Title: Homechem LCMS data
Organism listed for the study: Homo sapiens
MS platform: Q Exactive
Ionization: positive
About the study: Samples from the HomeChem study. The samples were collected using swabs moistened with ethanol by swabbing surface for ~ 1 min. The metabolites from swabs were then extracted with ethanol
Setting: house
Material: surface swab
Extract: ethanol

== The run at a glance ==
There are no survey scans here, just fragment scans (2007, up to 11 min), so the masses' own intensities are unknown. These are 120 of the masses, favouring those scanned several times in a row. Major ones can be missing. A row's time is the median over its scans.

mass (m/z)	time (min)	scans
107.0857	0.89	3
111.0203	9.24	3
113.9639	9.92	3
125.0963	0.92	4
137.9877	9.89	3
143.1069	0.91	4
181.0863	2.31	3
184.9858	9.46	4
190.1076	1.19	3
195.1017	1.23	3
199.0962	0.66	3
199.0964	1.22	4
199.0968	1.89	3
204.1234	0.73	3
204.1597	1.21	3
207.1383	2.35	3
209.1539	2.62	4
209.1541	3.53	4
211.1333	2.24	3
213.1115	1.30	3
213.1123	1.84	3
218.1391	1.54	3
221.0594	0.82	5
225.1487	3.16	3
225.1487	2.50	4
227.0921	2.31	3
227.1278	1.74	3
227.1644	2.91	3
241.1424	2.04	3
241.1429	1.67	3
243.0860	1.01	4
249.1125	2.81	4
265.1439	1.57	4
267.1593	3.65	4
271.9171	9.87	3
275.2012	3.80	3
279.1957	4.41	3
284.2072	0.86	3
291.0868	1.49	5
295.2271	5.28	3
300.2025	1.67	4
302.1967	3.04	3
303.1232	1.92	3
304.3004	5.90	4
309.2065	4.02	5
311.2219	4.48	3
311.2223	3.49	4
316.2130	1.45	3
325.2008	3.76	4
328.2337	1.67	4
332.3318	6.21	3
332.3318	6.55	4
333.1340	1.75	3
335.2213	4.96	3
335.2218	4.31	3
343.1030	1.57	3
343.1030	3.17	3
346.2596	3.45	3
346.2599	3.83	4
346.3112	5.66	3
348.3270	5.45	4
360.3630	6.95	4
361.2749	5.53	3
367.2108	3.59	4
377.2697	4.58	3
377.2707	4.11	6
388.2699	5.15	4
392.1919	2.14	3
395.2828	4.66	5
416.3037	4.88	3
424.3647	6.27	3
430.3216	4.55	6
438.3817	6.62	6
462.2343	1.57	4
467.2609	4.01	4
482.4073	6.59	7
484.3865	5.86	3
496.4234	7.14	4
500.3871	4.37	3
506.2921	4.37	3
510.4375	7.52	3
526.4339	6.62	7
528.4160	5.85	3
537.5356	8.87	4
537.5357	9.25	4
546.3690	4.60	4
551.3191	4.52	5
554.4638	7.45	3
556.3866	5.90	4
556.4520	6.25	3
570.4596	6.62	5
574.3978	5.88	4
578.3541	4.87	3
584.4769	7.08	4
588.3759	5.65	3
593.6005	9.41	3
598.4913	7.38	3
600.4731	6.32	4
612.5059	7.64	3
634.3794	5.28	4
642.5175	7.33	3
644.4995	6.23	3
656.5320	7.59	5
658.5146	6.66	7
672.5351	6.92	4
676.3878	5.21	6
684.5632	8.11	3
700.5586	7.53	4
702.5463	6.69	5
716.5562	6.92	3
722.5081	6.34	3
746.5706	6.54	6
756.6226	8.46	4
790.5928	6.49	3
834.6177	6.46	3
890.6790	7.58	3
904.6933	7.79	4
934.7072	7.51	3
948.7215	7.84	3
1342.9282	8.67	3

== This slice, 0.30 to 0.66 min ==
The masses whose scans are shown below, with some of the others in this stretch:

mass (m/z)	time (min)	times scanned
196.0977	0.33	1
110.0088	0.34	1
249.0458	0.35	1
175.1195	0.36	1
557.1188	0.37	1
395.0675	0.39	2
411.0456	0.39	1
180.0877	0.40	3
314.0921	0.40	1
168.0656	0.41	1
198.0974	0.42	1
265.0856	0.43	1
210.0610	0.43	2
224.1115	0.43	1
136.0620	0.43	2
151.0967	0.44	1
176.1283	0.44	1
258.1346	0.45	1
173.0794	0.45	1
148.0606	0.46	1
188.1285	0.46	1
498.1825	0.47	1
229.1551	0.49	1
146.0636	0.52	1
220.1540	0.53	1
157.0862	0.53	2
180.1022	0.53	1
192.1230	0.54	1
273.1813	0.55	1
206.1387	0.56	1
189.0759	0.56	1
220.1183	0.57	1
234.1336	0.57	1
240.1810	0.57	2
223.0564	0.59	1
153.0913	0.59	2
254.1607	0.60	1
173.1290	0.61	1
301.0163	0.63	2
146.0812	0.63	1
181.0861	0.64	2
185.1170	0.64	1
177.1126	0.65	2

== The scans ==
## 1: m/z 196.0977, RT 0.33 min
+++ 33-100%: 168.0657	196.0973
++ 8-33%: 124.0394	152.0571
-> Likely formula C10H14NO3 ([M]+, ion C10H14NO3+). Estimated probability 0.83.
Assigned peaks: 196.0973 = C10H14NO3+ (precursor); 168.0657 = C8H10NO3+; 124.0394 = C6H6NO2+
Chance of each structure for C10H14NO3 [M]+: CCOC(=O)c1ccc[n+](CCO)c1 (in silico): 17%; CCOC(=O)c1cc[n+](CCO)cc1 (in silico): 4%; something else: 79%

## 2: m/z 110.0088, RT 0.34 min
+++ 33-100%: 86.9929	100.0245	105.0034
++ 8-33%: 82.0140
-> Likely magnesium adduct ion: MgC3H4NO2+. Estimated probability 0.96.

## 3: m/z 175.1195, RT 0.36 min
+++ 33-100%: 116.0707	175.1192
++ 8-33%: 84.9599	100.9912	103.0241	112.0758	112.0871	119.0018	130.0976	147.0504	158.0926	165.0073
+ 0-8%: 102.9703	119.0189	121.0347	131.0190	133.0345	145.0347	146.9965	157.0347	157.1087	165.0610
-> [M+H]+ of C6H14N4O2; a weak lead is Arginine, NC(N)=NCCCC(N)C(=O)O or something close to it. Estimated probability 0.57.
Assigned peaks: 175.1192 = C6H15N4O2+ (precursor); 158.0926 = C6H12N3O2+; 157.1087 = C6H13N4O+; 130.0976 = C5H12N3O+; 116.0707 = C5H10NO2+; 112.0871 = C5H10N3+
Chance of each structure for C6H14N4O2 [M+H]+: Arginine, NC(N)=NCCCC(N)C(=O)O: 49%; something else: 51%

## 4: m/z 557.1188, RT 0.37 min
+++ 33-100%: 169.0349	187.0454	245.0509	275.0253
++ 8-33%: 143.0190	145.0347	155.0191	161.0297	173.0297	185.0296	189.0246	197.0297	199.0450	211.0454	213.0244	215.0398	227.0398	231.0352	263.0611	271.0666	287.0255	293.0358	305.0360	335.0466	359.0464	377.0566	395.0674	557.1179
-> Formula candidates: C29H21N2O10+ 0.14.

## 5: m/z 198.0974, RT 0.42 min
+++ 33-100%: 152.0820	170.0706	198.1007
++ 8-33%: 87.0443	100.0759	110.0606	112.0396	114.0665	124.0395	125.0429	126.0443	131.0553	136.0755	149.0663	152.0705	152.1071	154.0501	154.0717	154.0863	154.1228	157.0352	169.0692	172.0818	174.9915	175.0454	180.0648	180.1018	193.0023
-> Tentative composition C6H16NO6+. This scan alone may not settle the call. Much of the strong signal is not assigned to this ion.

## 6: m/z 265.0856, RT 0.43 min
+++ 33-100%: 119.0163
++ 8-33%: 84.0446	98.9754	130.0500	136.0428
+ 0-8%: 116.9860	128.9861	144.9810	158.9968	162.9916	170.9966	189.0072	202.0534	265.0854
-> [M+H]+ of C9H16N2O5S; best candidate, uncertain: Glutamyl-S-methylcysteine, CSCC(NC(=O)CCC(N)C(=O)O)C(=O)O. Estimated probability 0.66. Likely class: Carboxylic acids and derivatives.
Assigned peaks: 265.0854 = C9H17N2O5S+ (precursor); 202.0534 = C8H12NO3S+; 136.0428 = C4H10NO2S+; 130.0500 = C5H8NO3+; 128.9861 = CH5O5S+; 119.0163 = C4H7O2S+; 98.9754 = H3O4S+; 84.0446 = C4H6NO+
Chance of each structure for C9H16N2O5S [M+H]+: Glutamyl-S-methylcysteine, CSCC(NC(=O)CCC(N)C(=O)O)C(=O)O: 66%; something else: 34%

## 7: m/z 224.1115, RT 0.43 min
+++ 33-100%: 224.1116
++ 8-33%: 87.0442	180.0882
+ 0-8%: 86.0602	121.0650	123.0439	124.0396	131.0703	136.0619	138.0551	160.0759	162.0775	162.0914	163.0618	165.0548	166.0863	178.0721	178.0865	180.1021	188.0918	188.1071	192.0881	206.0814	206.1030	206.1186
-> By mass alone: 131.0703 C6H11O3+, 87.0442 C4H7O2+.

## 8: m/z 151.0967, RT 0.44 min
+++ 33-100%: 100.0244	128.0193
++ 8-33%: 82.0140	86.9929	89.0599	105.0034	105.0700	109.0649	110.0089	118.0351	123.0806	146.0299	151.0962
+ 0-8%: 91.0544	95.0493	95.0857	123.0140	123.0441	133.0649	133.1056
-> Composition C6H15O4+; not identified further. Much of the strong signal is not assigned to this ion.

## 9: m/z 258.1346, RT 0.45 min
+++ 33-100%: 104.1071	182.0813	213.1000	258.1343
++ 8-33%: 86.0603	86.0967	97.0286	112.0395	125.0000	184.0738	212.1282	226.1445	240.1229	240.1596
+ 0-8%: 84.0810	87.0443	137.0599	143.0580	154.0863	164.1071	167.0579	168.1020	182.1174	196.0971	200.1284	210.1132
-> Likely formula C12H19NO5 ([M+H]+, ion C12H20NO5+). Estimated probability 0.75.
Assigned peaks: 258.1343 = C12H20NO5+ (precursor); 240.1229 = C12H18NO4+; 213.1000 = C10H15NO4+•; 212.1282 = C11H18NO3+; 210.1132 = C11H16NO3+; 200.1284 = C10H18NO3+; 196.0971 = C10H14NO3+; 182.1174 = C10H16NO2+; 182.0813 = C9H12NO3+; 168.1020 = C9H14NO2+; 164.1071 = C10H14NO+; 154.0863 = C8H12NO2+; 137.0599 = C8H9O2+; 112.0395 = C5H6NO2+; 104.1071 = C5H14NO+; 97.0286 = C5H5O2+; 87.0443 = C4H7O2+; 86.0967 = C5H12N+; 86.0603 = C4H8NO+; 84.0810 = C5H10N+

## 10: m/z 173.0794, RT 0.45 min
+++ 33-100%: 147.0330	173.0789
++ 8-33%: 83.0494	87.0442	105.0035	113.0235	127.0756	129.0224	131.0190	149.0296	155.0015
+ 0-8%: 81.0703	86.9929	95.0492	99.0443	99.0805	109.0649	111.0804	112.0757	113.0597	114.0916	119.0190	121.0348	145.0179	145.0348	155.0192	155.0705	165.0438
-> By mass alone: 155.0705 C8H11O3+, 127.0756 C7H11O2+, 113.0597 C6H9O2+, 113.0235 C5H5O3+, 112.0757 C6H10NO+, 111.0804 C7H11O+, 109.0649 C7H9O+, 99.0805 C6H11O+, 99.0443 C5H7O2+, 95.0492 C6H7O+, 87.0442 C4H7O2+, 83.0494 C5H7O+, 81.0703 C6H9+.

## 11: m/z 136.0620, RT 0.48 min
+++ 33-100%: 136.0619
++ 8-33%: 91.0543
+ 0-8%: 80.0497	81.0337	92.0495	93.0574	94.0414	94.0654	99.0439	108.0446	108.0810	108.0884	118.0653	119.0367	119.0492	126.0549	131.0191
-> Composition C5H6N5+; not identified further.

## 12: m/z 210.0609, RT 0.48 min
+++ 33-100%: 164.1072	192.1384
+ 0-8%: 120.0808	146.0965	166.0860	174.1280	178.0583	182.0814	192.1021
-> Not annotated.

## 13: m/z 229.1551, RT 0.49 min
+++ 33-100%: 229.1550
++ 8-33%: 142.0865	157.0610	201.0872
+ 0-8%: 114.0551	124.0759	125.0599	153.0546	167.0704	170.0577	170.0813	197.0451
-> Tentative composition C11H21N2O3+. Estimated probability 0.50.
Assigned peaks: 229.1550 = C11H21N2O3+ (precursor); 170.0813 = C8H12NO3+; 157.0610 = C6H9N2O3+; 142.0865 = C7H12NO2+; 125.0599 = C7H9O2+; 124.0759 = C7H10NO+; 114.0551 = C5H8NO2+

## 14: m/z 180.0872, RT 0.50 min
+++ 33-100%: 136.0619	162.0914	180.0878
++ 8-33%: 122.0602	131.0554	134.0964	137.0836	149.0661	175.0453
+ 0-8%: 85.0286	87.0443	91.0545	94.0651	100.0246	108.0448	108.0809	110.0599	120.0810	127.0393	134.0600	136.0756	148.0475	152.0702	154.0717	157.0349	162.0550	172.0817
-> Composition C6H14NO5+; not identified further. This scan alone may not settle the call.

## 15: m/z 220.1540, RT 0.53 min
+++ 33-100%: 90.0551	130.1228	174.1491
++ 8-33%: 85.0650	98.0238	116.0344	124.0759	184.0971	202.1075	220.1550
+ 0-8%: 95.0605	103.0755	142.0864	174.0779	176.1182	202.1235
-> Likely formula C10H21NO4 ([M+H]+, ion C10H22NO4+). Estimated probability 0.83. Likely class: Carboxylic acids and derivatives.
Assigned peaks: 220.1550 = C10H22NO4+ (precursor); 174.1491 = C9H20NO2+; 142.0864 = C7H12NO2+; 130.1228 = C7H16NO+; 124.0759 = C7H10NO+; 116.0344 = C4H6NO3+; 103.0755 = C5H11O2+; 98.0238 = C4H4NO2+; 90.0551 = C3H8NO2+; 85.0650 = C5H9O+
Chance of each structure for C10H21NO4 [M+H]+: CC(C)CC(C(=O)O)N(CCO)CCO (in silico): 13%; CCC(C)C(C(=O)O)N(CCO)CCO (in silico): 4%; something else: 83%

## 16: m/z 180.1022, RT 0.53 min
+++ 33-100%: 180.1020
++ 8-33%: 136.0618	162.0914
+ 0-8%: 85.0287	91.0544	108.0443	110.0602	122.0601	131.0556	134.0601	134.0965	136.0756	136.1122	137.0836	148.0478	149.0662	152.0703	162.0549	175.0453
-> Likely formula C10H13NO2 ([M+H]+, ion C10H14NO2+). Estimated probability 0.76.
Assigned peaks: 180.1020 = C10H14NO2+ (precursor); 162.0914 = C10H12NO+; 152.0703 = C8H10NO2+; 137.0836 = C8H11NO+•; 136.1122 = C9H14N+; 136.0756 = C8H10NO+; 134.0965 = C9H12N+; 134.0601 = C8H8NO+; 122.0601 = C7H8NO+; 110.0602 = C6H8NO+; 108.0443 = C6H6NO+; 91.0544 = C7H7+; 85.0287 = C4H5O2+
Chance of each structure for C10H13NO2 [M+H]+: Maltoxazine, O=C1CCC2=C1N1CCCC1OC2: 6%; CC(O)=C1CC(=O)C2=C1CCCN2: 4%; something else: 90%

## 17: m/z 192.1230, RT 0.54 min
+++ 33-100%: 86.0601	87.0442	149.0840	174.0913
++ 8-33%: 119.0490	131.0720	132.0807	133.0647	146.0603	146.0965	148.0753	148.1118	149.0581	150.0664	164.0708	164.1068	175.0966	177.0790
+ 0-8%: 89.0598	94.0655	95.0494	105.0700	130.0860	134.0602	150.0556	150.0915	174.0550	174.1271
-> Composition C8H18NO4+; not identified further. This scan alone may not settle the call.

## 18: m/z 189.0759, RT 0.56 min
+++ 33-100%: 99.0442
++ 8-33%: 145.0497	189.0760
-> Tentative composition C8H13O5+. Estimated probability 0.76.
Assigned peaks: 189.0760 = C8H13O5+ (precursor); 145.0497 = C6H9O4+; 99.0442 = C5H7O2+

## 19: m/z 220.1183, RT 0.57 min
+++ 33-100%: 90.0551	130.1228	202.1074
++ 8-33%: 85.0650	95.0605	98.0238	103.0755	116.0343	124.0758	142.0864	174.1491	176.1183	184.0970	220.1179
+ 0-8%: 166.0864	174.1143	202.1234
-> Likely pantothenic acid, CC(C)(CO)C(O)C(=O)NCCC(=O)O or a close isomer (C9H17NO5, [M+H]+). Estimated probability 0.78.
Assigned peaks: 220.1179 = C9H18NO5+ (precursor); 202.1074 = C9H16NO4+; 184.0970 = C9H14NO3+; 166.0864 = C9H12NO2+; 142.0864 = C7H12NO2+; 130.1228 = C7H16NO+; 124.0758 = C7H10NO+; 116.0343 = C4H6NO3+; 103.0755 = C5H11O2+; 98.0238 = C4H4NO2+; 90.0551 = C3H8NO2+; 85.0650 = C5H9O+
Chance of each structure for C9H17NO5 [M+H]+: pantothenic acid, CC(C)(CO)C(O)C(=O)NCCC(=O)O: 49%; something else: 51%

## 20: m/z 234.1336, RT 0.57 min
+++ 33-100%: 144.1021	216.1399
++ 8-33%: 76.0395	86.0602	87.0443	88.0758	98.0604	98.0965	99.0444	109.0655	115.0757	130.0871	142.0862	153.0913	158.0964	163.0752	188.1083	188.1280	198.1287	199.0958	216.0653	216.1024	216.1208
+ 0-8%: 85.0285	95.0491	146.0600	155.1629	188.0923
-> Likely formula C10H19NO5 ([M+H]+, ion C10H20NO5+). This scan alone may not settle the call. Estimated probability 0.77.
Assigned peaks: 188.1280 = C9H18NO3+; 188.0923 = C8H14NO4+; 163.0752 = C10H11O2+; 153.0913 = C9H13O2+; 146.0600 = C9H8NO+; 144.1021 = C7H14NO2+; 142.0862 = C7H12NO2+; 130.0871 = C6H12NO2+; 115.0757 = C6H11O2+; 109.0655 = C7H9O+; 99.0444 = C5H7O2+; 98.0965 = C6H12N+; 98.0604 = C5H8NO+; 95.0491 = C6H7O+; 88.0758 = C4H10NO+; 87.0443 = C4H7O2+; 86.0602 = C4H8NO+; 85.0285 = C4H5O2+; 76.0395 = C2H6NO2+
Chance of each structure for C10H19NO5 [M+H]+: Hopantenic acid, CC(C)(CO)C(O)C(=O)NCCCC(=O)O: 8%; CC(O)C(NC(=O)CCCCCO)C(=O)O (in silico): 4%; something else: 88%

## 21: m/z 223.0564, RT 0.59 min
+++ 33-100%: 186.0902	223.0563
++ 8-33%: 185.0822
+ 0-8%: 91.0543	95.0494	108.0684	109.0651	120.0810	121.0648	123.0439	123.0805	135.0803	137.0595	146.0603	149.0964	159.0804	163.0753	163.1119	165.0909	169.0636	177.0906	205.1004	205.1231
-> Likely formula C10H9ClN4 ([M+H]+, ion C10H10ClN4+). The selected precursor is its M+2 isotope peak. Estimated probability 0.83.

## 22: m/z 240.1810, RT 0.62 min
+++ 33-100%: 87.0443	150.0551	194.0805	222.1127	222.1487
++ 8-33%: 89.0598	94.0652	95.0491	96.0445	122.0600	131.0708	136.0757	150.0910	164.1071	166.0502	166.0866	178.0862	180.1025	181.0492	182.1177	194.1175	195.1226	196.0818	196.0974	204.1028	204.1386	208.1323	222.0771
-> Composition C10H26NO5+; not identified further. This scan alone may not settle the call.

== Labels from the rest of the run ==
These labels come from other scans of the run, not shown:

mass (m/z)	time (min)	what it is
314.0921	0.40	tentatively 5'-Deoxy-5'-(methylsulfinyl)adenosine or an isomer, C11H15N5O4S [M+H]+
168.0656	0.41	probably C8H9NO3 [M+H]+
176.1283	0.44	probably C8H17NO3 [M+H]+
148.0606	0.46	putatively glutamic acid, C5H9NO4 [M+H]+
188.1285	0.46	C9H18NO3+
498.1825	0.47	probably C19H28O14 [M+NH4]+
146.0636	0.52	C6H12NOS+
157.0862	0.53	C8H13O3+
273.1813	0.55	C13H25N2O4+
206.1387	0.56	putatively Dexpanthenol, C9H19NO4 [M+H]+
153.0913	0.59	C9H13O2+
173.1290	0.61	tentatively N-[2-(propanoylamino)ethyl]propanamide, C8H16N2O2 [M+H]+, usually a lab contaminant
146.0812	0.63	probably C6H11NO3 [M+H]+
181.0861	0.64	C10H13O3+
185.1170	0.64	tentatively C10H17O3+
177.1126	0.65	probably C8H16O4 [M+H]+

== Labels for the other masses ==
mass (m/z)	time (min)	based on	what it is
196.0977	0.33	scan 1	probably C10H14NO3 [M]+
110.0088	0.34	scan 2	probably a magnesium adduct ion
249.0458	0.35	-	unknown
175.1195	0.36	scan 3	tentatively Arginine or an isomer, C6H14N4O2 [M+H]+
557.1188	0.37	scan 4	unknown
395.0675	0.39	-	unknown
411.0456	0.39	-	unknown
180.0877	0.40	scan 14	probably C6H14NO5+
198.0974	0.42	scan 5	tentatively C6H16NO6+ (the spectrum may be mixed)
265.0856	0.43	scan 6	tentatively Glutamyl-S-methylcysteine, C9H16N2O5S [M+H]+
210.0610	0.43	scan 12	unknown
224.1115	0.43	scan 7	unknown
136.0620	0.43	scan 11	probably C5H6N5+
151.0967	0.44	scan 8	probably C6H15O4+ (the spectrum may be mixed)
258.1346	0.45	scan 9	probably C12H19NO5 [M+H]+
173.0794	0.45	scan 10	unknown
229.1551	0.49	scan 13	tentatively C11H21N2O3+
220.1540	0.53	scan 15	probably C10H21NO4 [M+H]+
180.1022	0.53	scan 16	probably C10H13NO2 [M+H]+
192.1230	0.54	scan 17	probably C8H18NO4+
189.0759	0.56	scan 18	tentatively C8H13O5+
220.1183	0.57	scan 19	likely pantothenic acid or an isomer, C9H17NO5 [M+H]+
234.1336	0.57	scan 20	probably C10H19NO5 [M+H]+
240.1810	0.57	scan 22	probably C10H26NO5+
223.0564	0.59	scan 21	perhaps an isotope peak of C10H10ClN4+
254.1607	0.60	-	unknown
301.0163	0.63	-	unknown